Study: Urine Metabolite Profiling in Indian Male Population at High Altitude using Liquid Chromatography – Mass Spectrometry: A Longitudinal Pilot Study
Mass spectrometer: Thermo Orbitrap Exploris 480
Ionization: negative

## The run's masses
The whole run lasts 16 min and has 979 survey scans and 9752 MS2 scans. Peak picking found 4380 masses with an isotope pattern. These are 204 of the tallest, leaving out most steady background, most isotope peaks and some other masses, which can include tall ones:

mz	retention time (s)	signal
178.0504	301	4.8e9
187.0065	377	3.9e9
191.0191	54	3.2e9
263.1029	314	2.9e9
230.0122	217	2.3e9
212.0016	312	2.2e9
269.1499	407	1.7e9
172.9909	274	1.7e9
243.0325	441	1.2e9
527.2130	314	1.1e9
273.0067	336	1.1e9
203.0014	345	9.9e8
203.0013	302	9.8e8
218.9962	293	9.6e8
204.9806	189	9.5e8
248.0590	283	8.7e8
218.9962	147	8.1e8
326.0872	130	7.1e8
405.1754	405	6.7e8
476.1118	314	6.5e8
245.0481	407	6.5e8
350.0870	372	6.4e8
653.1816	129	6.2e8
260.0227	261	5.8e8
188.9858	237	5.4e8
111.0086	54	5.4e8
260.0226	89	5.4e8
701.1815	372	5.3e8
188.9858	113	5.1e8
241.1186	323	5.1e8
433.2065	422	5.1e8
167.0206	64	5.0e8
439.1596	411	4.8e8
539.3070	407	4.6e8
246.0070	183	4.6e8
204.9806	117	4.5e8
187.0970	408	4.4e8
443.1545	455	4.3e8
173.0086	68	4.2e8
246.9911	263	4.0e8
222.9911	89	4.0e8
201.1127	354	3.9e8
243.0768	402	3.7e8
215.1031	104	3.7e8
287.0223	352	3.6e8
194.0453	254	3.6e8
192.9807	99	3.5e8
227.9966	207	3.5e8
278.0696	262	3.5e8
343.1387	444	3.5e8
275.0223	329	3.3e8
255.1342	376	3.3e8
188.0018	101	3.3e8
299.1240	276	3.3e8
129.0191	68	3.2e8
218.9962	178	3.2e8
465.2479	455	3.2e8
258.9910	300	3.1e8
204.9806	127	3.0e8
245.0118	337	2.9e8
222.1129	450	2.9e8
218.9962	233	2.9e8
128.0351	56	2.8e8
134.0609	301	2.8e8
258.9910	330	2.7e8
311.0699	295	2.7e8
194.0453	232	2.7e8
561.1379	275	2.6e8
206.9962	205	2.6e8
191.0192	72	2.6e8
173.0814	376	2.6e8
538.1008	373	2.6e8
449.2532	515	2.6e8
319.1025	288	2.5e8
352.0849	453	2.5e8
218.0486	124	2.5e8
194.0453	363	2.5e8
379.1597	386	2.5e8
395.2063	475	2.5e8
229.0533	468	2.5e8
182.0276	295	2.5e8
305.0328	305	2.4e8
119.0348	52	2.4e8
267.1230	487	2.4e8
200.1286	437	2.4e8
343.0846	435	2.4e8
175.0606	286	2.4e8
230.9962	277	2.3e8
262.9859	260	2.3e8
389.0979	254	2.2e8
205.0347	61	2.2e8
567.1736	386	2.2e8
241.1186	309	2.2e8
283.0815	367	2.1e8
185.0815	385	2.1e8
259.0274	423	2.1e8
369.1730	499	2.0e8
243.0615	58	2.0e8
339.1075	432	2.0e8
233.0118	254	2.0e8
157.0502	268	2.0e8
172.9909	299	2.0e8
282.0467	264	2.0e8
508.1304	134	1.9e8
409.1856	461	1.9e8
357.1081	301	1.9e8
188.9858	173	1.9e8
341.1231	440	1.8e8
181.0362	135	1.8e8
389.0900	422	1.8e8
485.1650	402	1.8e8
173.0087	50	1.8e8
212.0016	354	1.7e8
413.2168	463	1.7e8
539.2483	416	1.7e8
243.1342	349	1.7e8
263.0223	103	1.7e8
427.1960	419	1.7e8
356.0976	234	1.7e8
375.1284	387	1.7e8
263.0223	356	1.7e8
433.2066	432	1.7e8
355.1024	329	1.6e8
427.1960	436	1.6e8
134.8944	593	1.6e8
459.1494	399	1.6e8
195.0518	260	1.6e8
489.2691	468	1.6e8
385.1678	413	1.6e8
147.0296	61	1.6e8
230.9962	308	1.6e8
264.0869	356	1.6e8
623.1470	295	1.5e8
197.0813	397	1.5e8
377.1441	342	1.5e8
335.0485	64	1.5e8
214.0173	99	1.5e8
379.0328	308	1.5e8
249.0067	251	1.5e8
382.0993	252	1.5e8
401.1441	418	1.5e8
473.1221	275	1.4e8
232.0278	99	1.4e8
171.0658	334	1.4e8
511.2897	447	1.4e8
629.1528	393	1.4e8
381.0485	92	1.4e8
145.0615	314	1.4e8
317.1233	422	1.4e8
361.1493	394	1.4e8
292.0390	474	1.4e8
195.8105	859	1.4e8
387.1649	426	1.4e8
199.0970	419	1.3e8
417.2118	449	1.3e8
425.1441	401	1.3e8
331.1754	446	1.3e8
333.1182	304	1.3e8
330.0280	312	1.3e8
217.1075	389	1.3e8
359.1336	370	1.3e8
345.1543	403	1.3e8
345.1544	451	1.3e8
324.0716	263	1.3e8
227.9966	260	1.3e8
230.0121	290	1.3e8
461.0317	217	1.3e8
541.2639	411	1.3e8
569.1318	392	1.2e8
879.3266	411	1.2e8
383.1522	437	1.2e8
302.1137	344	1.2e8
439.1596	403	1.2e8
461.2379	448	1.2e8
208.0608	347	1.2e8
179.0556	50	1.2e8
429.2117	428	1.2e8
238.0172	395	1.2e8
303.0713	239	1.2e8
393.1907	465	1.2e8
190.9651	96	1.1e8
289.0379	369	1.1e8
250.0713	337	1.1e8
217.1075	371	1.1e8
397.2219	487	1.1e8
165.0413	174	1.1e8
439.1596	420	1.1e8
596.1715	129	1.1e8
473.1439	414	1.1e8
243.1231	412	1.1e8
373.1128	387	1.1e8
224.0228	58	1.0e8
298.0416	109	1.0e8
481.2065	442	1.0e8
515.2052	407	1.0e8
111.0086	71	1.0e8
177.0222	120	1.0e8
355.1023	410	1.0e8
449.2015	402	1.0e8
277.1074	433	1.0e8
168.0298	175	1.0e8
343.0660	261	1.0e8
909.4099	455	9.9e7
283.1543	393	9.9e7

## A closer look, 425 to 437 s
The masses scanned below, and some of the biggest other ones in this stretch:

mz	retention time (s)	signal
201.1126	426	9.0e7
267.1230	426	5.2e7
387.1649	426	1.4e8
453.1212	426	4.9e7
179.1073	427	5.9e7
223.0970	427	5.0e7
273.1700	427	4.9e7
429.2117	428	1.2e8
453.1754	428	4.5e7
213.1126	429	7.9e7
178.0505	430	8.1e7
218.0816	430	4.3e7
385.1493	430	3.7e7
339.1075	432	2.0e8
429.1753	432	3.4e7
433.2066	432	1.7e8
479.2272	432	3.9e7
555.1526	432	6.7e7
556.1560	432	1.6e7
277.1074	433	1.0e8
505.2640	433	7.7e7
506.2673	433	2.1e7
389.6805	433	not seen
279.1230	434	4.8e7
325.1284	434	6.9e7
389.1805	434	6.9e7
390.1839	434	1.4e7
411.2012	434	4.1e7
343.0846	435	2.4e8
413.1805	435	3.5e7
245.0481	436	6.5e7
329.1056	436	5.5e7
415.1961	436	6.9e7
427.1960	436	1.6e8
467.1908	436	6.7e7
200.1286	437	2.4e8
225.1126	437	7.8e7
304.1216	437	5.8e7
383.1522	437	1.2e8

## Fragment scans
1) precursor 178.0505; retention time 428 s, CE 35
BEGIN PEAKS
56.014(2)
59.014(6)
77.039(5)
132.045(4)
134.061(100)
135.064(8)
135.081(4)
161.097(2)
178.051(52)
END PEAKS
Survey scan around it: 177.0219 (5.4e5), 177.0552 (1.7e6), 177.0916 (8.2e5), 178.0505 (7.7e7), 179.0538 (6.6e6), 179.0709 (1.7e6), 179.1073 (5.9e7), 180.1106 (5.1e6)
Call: [M-H]- of C9H9NO3; best candidate, uncertain: Hippuric acid, O=C(O)CNC(=O)c1ccccc1. (p = 0.69).
Chance of each structure for C9H9NO3 [M-H]-: Hippuric acid, O=C(O)CNC(=O)c1ccccc1 0.69 | not listed 0.31
Assigned peaks: m/z 59.014 C2H3O2- | m/z 77.039 C6H5- | m/z 132.045 C8H6NO- | m/z 134.061 C8H8NO- | m/z 178.051 precursor

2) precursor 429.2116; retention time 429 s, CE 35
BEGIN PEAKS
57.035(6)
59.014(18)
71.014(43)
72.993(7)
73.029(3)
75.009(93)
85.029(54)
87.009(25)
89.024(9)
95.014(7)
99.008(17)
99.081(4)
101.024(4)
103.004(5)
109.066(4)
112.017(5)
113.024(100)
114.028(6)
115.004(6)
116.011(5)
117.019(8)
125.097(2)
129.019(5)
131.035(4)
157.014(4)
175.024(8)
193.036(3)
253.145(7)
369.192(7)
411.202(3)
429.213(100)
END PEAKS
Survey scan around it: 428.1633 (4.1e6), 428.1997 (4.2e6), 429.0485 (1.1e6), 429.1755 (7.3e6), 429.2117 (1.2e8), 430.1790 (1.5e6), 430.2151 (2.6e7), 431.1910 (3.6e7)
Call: C21H33O9-; most likely C21H34O9 as [M-H]-. No structure assigned. (p = 0.92).
Assigned peaks: m/z 57.035 C3H5O- | m/z 59.014 C2H3O2- | m/z 71.014 C3H3O2- | m/z 72.993 C2HO3- | m/z 75.009 C2H3O3- | m/z 85.029 C4H5O2- | m/z 87.009 C3H3O3- | m/z 89.024 C3H5O3- | m/z 95.014 C5H3O2- | m/z 99.008 C4H3O3- | m/z 99.081 C6H11O- | m/z 103.004 C3H3O4- | m/z 113.024 C5H5O3- | m/z 115.004 C4H3O4- | m/z 117.019 C4H5O4- | m/z 129.019 C5H5O4- | m/z 157.014 C6H5O5- | m/z 175.024 C6H7O6- | m/z 253.145 C14H21O4- | m/z 429.213 precursor

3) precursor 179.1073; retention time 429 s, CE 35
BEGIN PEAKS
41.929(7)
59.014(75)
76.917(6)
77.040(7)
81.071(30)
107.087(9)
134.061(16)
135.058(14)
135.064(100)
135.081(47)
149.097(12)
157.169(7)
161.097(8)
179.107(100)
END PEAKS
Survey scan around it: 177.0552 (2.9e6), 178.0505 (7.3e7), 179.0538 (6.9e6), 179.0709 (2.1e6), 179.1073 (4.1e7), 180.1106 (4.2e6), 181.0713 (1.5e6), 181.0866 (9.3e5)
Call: C11H15O2-; most likely C11H16O2 as [M-H]-. No structure assigned. (p = 0.73).
Assigned peaks: m/z 59.014 C2H3O2- | m/z 77.040 C6H5- | m/z 81.071 C6H9- | m/z 107.087 C8H11- | m/z 135.081 C9H11O- | m/z 149.097 C10H13O- | m/z 161.097 C11H13O- | m/z 179.107 precursor

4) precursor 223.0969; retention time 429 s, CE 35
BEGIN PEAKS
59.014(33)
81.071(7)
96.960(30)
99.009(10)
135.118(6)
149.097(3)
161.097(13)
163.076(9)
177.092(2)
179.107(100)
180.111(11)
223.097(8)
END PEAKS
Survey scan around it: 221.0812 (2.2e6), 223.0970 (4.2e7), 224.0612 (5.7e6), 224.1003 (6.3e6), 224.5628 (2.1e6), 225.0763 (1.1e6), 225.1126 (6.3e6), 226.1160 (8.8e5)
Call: C12H15O4-; most likely C12H16O4 as [M-H]-. No structure assigned. (p = 0.99).
Assigned peaks: m/z 59.014 C2H3O2- | m/z 81.071 C6H9- | m/z 99.009 C4H3O3- | m/z 135.118 C10H15- | m/z 161.097 C11H13O- | m/z 163.076 C10H11O2- | m/z 179.107 C11H15O2- | m/z 223.097 precursor

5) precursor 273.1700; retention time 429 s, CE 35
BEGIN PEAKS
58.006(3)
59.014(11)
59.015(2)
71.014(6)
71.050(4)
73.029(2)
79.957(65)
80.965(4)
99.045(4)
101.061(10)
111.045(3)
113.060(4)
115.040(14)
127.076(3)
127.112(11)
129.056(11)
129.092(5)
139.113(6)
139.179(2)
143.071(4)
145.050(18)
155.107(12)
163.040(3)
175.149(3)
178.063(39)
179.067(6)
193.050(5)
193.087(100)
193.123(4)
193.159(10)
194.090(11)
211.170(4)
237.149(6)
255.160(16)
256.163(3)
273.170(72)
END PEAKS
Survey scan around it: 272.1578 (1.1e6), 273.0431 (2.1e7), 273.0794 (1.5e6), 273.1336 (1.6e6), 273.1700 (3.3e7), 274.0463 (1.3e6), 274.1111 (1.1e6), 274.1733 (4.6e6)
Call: C14H25O5-; most likely C14H26O5 as [M-H]-. No structure assigned. (p = 0.97).
Assigned peaks: m/z 59.014 C2H3O2- | m/z 71.014 C3H3O2- | m/z 101.061 C5H9O2- | m/z 113.060 C6H9O2- | m/z 115.040 C5H7O3- | m/z 127.112 C8H15O- | m/z 129.056 C6H9O3- | m/z 129.092 C7H13O2- | m/z 139.113 C9H15O- | m/z 145.050 C6H9O4- | m/z 155.107 C9H15O2- | m/z 193.087 C11H13O3- | m/z 193.123 C12H17O2- | m/z 193.159 C13H21O- | m/z 237.149 C14H21O3- | m/z 255.160 C14H23O4- | m/z 273.170 precursor

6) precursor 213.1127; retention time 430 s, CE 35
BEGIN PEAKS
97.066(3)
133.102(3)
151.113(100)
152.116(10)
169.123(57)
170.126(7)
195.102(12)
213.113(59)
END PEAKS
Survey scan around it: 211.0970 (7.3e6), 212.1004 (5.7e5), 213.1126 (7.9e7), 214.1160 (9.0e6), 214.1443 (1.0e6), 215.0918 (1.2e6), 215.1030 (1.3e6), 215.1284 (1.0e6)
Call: A weak lead: FA 11:2;O2, C11H18O4, [M-H]-. (p = 0.50).
Assigned peaks: m/z 151.113 C10H15O- | m/z 169.123 C10H17O2- | m/z 195.102 C11H15O3- | m/z 213.113 precursor

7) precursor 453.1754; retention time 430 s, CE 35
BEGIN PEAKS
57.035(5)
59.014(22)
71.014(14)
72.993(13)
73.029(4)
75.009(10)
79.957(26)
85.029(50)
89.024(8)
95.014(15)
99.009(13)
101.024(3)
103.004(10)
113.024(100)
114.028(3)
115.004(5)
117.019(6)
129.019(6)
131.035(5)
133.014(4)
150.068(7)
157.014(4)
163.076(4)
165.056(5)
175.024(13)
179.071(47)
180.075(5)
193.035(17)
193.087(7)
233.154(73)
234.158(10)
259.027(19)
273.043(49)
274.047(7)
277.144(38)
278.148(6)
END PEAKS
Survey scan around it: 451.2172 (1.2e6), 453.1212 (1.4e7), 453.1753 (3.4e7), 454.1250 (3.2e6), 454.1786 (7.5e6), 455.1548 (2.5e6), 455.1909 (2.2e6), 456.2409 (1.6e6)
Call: [M-H]- of C22H30O10; probably alpha-CEHC glucuronide, Cc1c(C)c2c(c(C)c1OC1OC(C(=O)O)C(O)C(O)C1O)CCC(C)(CCC(=O)O)O2 or a near isomer. (p = 0.76). Class: Organooxygen compounds.
Chance of each structure for C22H30O10 [M-H]-: alpha-CEHC glucuronide, Cc1c(C)c2c(c(C)c1OC1OC(C(=O)O)C(O)C(O)C1O)CCC(C)(CCC(=O)O)O2 0.17 | not listed 0.83
Assigned peaks: m/z 57.035 C3H5O- | m/z 59.014 C2H3O2- | m/z 71.014 C3H3O2- | m/z 72.993 C2HO3- | m/z 73.029 C3H5O2- | m/z 75.009 C2H3O3- | m/z 85.029 C4H5O2- | m/z 89.024 C3H5O3- | m/z 95.014 C5H3O2- | m/z 99.009 C4H3O3- | m/z 103.004 C3H3O4- | m/z 113.024 C5H5O3- | m/z 115.004 C4H3O4- | m/z 117.019 C4H5O4- | m/z 129.019 C5H5O4- | m/z 131.035 C5H7O4- | m/z 133.014 C4H5O5- | m/z 165.056 C9H9O3- | m/z 175.024 C6H7O6- | m/z 179.071 C10H11O3- | m/z 193.035 C6H9O7- | m/z 193.087 C11H13O3- | m/z 233.154 C15H21O2- | m/z 277.144 C16H21O4-

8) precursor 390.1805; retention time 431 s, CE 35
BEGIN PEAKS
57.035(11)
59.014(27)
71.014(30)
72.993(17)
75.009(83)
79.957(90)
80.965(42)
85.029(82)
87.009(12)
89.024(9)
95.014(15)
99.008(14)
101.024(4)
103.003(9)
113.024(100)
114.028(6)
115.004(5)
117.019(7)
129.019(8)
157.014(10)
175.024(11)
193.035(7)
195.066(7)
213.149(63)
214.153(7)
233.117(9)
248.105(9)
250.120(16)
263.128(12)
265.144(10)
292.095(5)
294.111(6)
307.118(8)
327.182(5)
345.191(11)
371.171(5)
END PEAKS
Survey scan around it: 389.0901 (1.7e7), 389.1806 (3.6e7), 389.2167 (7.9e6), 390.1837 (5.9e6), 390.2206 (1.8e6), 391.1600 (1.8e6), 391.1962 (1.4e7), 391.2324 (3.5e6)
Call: Fragments with one fitting formula: 157.014 C6H5O5-, 129.019 C5H5O4-, 117.019 C4H5O4-, 113.024 C5H5O3-, 103.003 C3H3O4-, 99.008 C4H3O3-, 95.014 C5H3O2-, 89.024 C3H5O3-, 87.009 C3H3O3-, 85.029 C4H5O2-, 75.009 C2H3O3-, 72.993 C2HO3-, 71.014 C3H3O2-, 59.014 C2H3O2-, 57.035 C3H5O-.

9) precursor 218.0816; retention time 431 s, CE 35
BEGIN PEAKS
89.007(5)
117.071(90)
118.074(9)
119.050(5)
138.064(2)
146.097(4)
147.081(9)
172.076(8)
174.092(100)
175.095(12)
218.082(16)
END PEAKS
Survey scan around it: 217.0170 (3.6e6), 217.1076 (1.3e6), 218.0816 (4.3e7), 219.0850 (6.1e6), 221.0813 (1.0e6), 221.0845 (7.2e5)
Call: Ion formula C12H12NO3-; adduct and structure open. (p = 1.00). Class: Carboxylic acids and derivatives.
Assigned peaks: m/z 117.071 C9H9- | m/z 119.050 C8H7O- | m/z 146.097 C10H12N- | m/z 147.081 C10H11O- | m/z 172.076 C11H10NO- | m/z 174.092 C11H12NO- | m/z 218.082 precursor

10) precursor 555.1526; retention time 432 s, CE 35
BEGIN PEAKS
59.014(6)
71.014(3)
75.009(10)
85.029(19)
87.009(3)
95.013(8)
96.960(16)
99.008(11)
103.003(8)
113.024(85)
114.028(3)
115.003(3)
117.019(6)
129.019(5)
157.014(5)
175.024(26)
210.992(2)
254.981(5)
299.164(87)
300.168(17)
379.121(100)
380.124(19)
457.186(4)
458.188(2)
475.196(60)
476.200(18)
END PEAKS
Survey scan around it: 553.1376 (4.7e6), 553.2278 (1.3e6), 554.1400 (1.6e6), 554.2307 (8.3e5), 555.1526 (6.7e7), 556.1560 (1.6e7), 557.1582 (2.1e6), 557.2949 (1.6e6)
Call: Ion formula C25H31O12S-; adduct and structure open. (p = 0.97).
Assigned peaks: m/z 59.014 C2H3O2- | m/z 75.009 C2H3O3- | m/z 85.029 C4H5O2- | m/z 95.013 C5H3O2- | m/z 96.960 HO4S- | m/z 99.008 C4H3O3- | m/z 103.003 C3H3O4- | m/z 113.024 C5H5O3- | m/z 117.019 C4H5O4- | m/z 129.019 C5H5O4- | m/z 157.014 C6H5O5- | m/z 175.024 C6H7O6- | m/z 254.981 C6H7O9S- | m/z 299.164 C19H23O3- | m/z 379.121 C19H23O6S- | m/z 457.186 C25H29O8- | m/z 475.196 C25H31O9-

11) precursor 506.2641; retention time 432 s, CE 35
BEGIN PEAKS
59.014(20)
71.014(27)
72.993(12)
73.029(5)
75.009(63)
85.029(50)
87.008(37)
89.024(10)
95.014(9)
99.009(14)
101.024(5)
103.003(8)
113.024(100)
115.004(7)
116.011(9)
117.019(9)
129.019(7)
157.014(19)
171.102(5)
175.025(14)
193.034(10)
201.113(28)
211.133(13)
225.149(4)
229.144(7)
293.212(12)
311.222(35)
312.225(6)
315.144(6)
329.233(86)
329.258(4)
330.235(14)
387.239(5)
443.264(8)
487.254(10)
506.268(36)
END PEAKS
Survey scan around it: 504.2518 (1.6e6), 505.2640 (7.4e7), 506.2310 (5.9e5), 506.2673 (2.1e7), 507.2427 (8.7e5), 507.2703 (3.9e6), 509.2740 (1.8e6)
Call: Fragments with one fitting formula: 171.102 C9H15O3-, 157.014 C6H5O5-, 129.019 C5H5O4-, 117.019 C4H5O4-, 115.004 C4H3O4-, 113.024 C5H5O3-, 103.003 C3H3O4-, 101.024 C4H5O3-, 99.009 C4H3O3-, 95.014 C5H3O2-, 89.024 C3H5O3-, 87.008 C3H3O3-, 85.029 C4H5O2-, 75.009 C2H3O3-, 72.993 C2HO3-, 71.014 C3H3O2-, 59.014 C2H3O2-. Formula candidates: C29H36N3O5-, score 0.44.

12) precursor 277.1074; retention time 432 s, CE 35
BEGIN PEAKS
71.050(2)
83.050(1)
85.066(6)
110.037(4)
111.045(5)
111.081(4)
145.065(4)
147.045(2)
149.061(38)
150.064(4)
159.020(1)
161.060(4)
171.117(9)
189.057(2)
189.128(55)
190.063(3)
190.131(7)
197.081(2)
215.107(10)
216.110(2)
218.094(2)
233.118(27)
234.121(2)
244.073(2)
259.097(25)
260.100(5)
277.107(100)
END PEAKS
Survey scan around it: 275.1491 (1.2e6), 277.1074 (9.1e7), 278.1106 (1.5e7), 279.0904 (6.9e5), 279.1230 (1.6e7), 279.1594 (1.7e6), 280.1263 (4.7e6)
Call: Ion formula C15H17O5-; adduct and structure open. Possibly formed in the source. (p = 1.00).
Assigned peaks: m/z 85.066 C5H9O- | m/z 111.045 C6H7O2- | m/z 111.081 C7H11O- | m/z 145.065 C10H9O- | m/z 149.061 C9H9O2- | m/z 161.060 C10H9O2- | m/z 171.117 C13H15- | m/z 189.128 C13H17O- | m/z 215.107 C14H15O2- | m/z 233.118 C14H17O3- | m/z 259.097 C15H15O4- | m/z 277.107 precursor

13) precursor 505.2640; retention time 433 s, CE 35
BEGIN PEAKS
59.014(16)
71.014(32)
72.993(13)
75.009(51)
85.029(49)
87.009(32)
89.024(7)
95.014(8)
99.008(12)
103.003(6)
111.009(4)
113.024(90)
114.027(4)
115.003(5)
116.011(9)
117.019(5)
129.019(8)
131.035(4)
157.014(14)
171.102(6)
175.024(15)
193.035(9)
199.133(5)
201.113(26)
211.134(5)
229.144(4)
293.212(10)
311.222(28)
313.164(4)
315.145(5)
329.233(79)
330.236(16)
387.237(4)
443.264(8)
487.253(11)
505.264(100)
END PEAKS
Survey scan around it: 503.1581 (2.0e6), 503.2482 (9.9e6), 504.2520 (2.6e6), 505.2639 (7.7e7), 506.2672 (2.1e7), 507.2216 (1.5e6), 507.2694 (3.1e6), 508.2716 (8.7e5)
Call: C24H41O11-; most likely C24H42O11 as [M-H]-. No structure assigned. (p = 0.96).
Assigned peaks: m/z 59.014 C2H3O2- | m/z 71.014 C3H3O2- | m/z 72.993 C2HO3- | m/z 75.009 C2H3O3- | m/z 85.029 C4H5O2- | m/z 87.009 C3H3O3- | m/z 89.024 C3H5O3- | m/z 95.014 C5H3O2- | m/z 99.008 C4H3O3- | m/z 103.003 C3H3O4- | m/z 111.009 C5H3O3- | m/z 113.024 C5H5O3- | m/z 115.003 C4H3O4- | m/z 117.019 C4H5O4- | m/z 129.019 C5H5O4- | m/z 131.035 C5H7O4- | m/z 157.014 C6H5O5- | m/z 171.102 C9H15O3- | m/z 175.024 C6H7O6- | m/z 193.035 C6H9O7- | m/z 199.133 C11H19O3- | m/z 201.113 C10H17O4- | m/z 211.134 C12H19O3- | m/z 229.144 C12H21O4- | m/z 293.212 C18H29O3- | m/z 311.222 C18H31O4- | m/z 313.164 C16H25O6- | m/z 315.145 C15H23O7- | m/z 329.233 C18H33O5- | m/z 387.237 C20H35O7- | m/z 443.264 C23H39O8- | m/z 487.253 C24H39O10- | m/z 505.264 precursor

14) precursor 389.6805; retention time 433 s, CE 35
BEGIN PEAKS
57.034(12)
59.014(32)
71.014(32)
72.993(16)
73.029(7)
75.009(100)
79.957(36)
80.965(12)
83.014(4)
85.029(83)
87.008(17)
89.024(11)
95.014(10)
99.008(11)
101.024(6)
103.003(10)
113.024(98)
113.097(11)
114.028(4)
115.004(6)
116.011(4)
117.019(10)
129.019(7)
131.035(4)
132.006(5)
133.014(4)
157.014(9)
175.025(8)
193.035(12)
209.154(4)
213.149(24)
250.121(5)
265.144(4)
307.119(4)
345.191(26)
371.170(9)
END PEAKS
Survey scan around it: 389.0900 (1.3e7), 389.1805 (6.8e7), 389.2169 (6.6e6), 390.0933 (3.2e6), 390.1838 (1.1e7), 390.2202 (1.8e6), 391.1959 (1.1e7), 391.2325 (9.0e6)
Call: Fragments with one fitting formula: 157.014 C6H5O5-, 129.019 C5H5O4-, 117.019 C4H5O4-, 115.004 C4H3O4-, 113.097 C7H13O-, 113.024 C5H5O3-, 103.003 C3H3O4-, 101.024 C4H5O3-, 99.008 C4H3O3-, 95.014 C5H3O2-, 89.024 C3H5O3-, 87.008 C3H3O3-, 85.029 C4H5O2-, 75.009 C2H3O3-, 73.029 C3H5O2-, 72.993 C2HO3-, 71.014 C3H3O2-, 59.014 C2H3O2-, 57.034 C3H5O-.

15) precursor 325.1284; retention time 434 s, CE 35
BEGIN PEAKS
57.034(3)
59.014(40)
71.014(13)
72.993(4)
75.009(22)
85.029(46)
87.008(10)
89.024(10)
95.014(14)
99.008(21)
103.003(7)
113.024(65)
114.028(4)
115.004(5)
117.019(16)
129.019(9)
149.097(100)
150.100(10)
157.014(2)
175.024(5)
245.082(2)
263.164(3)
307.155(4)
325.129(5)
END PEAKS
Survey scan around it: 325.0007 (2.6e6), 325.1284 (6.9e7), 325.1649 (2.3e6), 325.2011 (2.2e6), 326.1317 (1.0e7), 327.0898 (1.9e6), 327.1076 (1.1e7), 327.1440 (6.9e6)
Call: Ion formula C16H21O7-; adduct and structure open. (p = 1.00). Class: Organooxygen compounds.
Assigned peaks: m/z 59.014 C2H3O2- | m/z 71.014 C3H3O2- | m/z 75.009 C2H3O3- | m/z 85.029 C4H5O2- | m/z 87.008 C3H3O3- | m/z 89.024 C3H5O3- | m/z 95.014 C5H3O2- | m/z 99.008 C4H3O3- | m/z 103.003 C3H3O4- | m/z 113.024 C5H5O3- | m/z 115.004 C4H3O4- | m/z 117.019 C4H5O4- | m/z 129.019 C5H5O4- | m/z 149.097 C10H13O- | m/z 175.024 C6H7O6- | m/z 325.129 precursor

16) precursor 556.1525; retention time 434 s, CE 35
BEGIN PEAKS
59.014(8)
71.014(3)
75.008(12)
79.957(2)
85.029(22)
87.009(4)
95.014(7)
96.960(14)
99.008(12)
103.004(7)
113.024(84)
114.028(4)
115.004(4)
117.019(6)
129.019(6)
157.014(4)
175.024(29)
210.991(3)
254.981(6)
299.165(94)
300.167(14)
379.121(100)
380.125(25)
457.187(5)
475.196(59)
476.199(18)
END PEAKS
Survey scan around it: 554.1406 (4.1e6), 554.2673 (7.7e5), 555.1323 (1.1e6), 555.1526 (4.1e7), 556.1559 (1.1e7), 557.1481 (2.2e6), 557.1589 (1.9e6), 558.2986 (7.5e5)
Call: Fragments with one fitting formula: 129.019 C5H5O4-, 117.019 C4H5O4-, 113.024 C5H5O3-, 103.004 C3H3O4-, 99.008 C4H3O3-, 95.014 C5H3O2-, 85.029 C4H5O2-, 75.008 C2H3O3-, 59.014 C2H3O2-.

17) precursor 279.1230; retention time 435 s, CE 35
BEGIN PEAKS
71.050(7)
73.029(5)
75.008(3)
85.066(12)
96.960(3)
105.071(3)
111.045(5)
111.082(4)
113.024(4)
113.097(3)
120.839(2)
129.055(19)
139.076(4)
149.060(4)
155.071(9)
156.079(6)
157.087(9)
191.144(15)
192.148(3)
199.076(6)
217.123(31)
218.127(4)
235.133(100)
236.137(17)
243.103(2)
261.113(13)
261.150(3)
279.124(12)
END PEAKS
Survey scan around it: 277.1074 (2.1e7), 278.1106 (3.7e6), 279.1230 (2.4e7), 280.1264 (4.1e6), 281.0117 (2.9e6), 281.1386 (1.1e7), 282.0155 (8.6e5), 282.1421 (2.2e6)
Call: C15H19O5-; most likely C15H20O5 as [M-H]-. No structure assigned. (p = 0.99). Class: Prenol lipids.
Assigned peaks: m/z 71.050 C4H7O- | m/z 73.029 C3H5O2- | m/z 85.066 C5H9O- | m/z 111.045 C6H7O2- | m/z 129.055 C6H9O3- | m/z 149.060 C9H9O2- | m/z 155.071 C8H11O3- | m/z 157.087 C8H13O3- | m/z 191.144 C13H19O- | m/z 199.076 C13H11O2- | m/z 217.123 C14H17O2- | m/z 235.133 C14H19O3- | m/z 261.113 C15H17O4- | m/z 279.124 precursor

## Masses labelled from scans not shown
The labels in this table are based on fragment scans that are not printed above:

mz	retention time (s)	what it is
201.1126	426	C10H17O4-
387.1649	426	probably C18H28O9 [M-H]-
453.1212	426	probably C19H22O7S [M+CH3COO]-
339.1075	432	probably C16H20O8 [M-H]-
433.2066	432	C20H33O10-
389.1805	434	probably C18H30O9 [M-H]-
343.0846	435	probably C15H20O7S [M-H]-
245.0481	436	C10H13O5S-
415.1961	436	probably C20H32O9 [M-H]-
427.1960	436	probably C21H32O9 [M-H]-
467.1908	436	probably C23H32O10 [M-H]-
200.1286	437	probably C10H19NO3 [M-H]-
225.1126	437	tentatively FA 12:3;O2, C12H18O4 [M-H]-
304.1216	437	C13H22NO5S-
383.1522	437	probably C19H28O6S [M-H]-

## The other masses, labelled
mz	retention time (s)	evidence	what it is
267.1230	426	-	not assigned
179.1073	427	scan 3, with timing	C11H15O2-, probably an in-source fragment of the molecule that gives 223.0970 (C12H16O4)
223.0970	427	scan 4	probably C12H16O4 [M-H]-
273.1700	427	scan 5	probably C14H26O5 [M-H]-
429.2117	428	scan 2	probably C21H34O9 [M-H]-
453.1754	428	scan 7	likely alpha-CEHC glucuronide or an isomer, C22H30O10 [M-H]-
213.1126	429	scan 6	tentatively FA 11:2;O2, C11H18O4 [M-H]-
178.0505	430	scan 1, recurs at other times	tentatively Hippuric acid, C9H9NO3 [M-H]- (perhaps background, or a peak's tail)
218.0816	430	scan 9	C12H12NO3-
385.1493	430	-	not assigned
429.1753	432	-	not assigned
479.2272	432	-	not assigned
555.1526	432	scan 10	C25H31O12S-
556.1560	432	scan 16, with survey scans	probably an isotope peak of 555.1526
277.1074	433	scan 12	C15H17O5-
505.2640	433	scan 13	probably C24H42O11 [M-H]-
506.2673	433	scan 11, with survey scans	probably an isotope peak of 505.2640
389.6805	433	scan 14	not assigned
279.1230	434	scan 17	probably C15H20O5 [M-H]-
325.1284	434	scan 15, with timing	probably [M+HCOO]- of the molecule that gives 279.1230 (C15H20O5)
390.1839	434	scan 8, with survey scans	probably an isotope peak of 389.1805
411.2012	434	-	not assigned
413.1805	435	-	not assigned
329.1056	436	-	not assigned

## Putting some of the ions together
- At 427 s, 2 masses probably come from one molecule, C12H16O4: 223.0970 [M-H]- and 179.1073 fragment.
- At 434 s, 2 masses probably come from one molecule, C15H20O5: 279.1230 [M-H]- and 325.1284 [M+HCOO]-.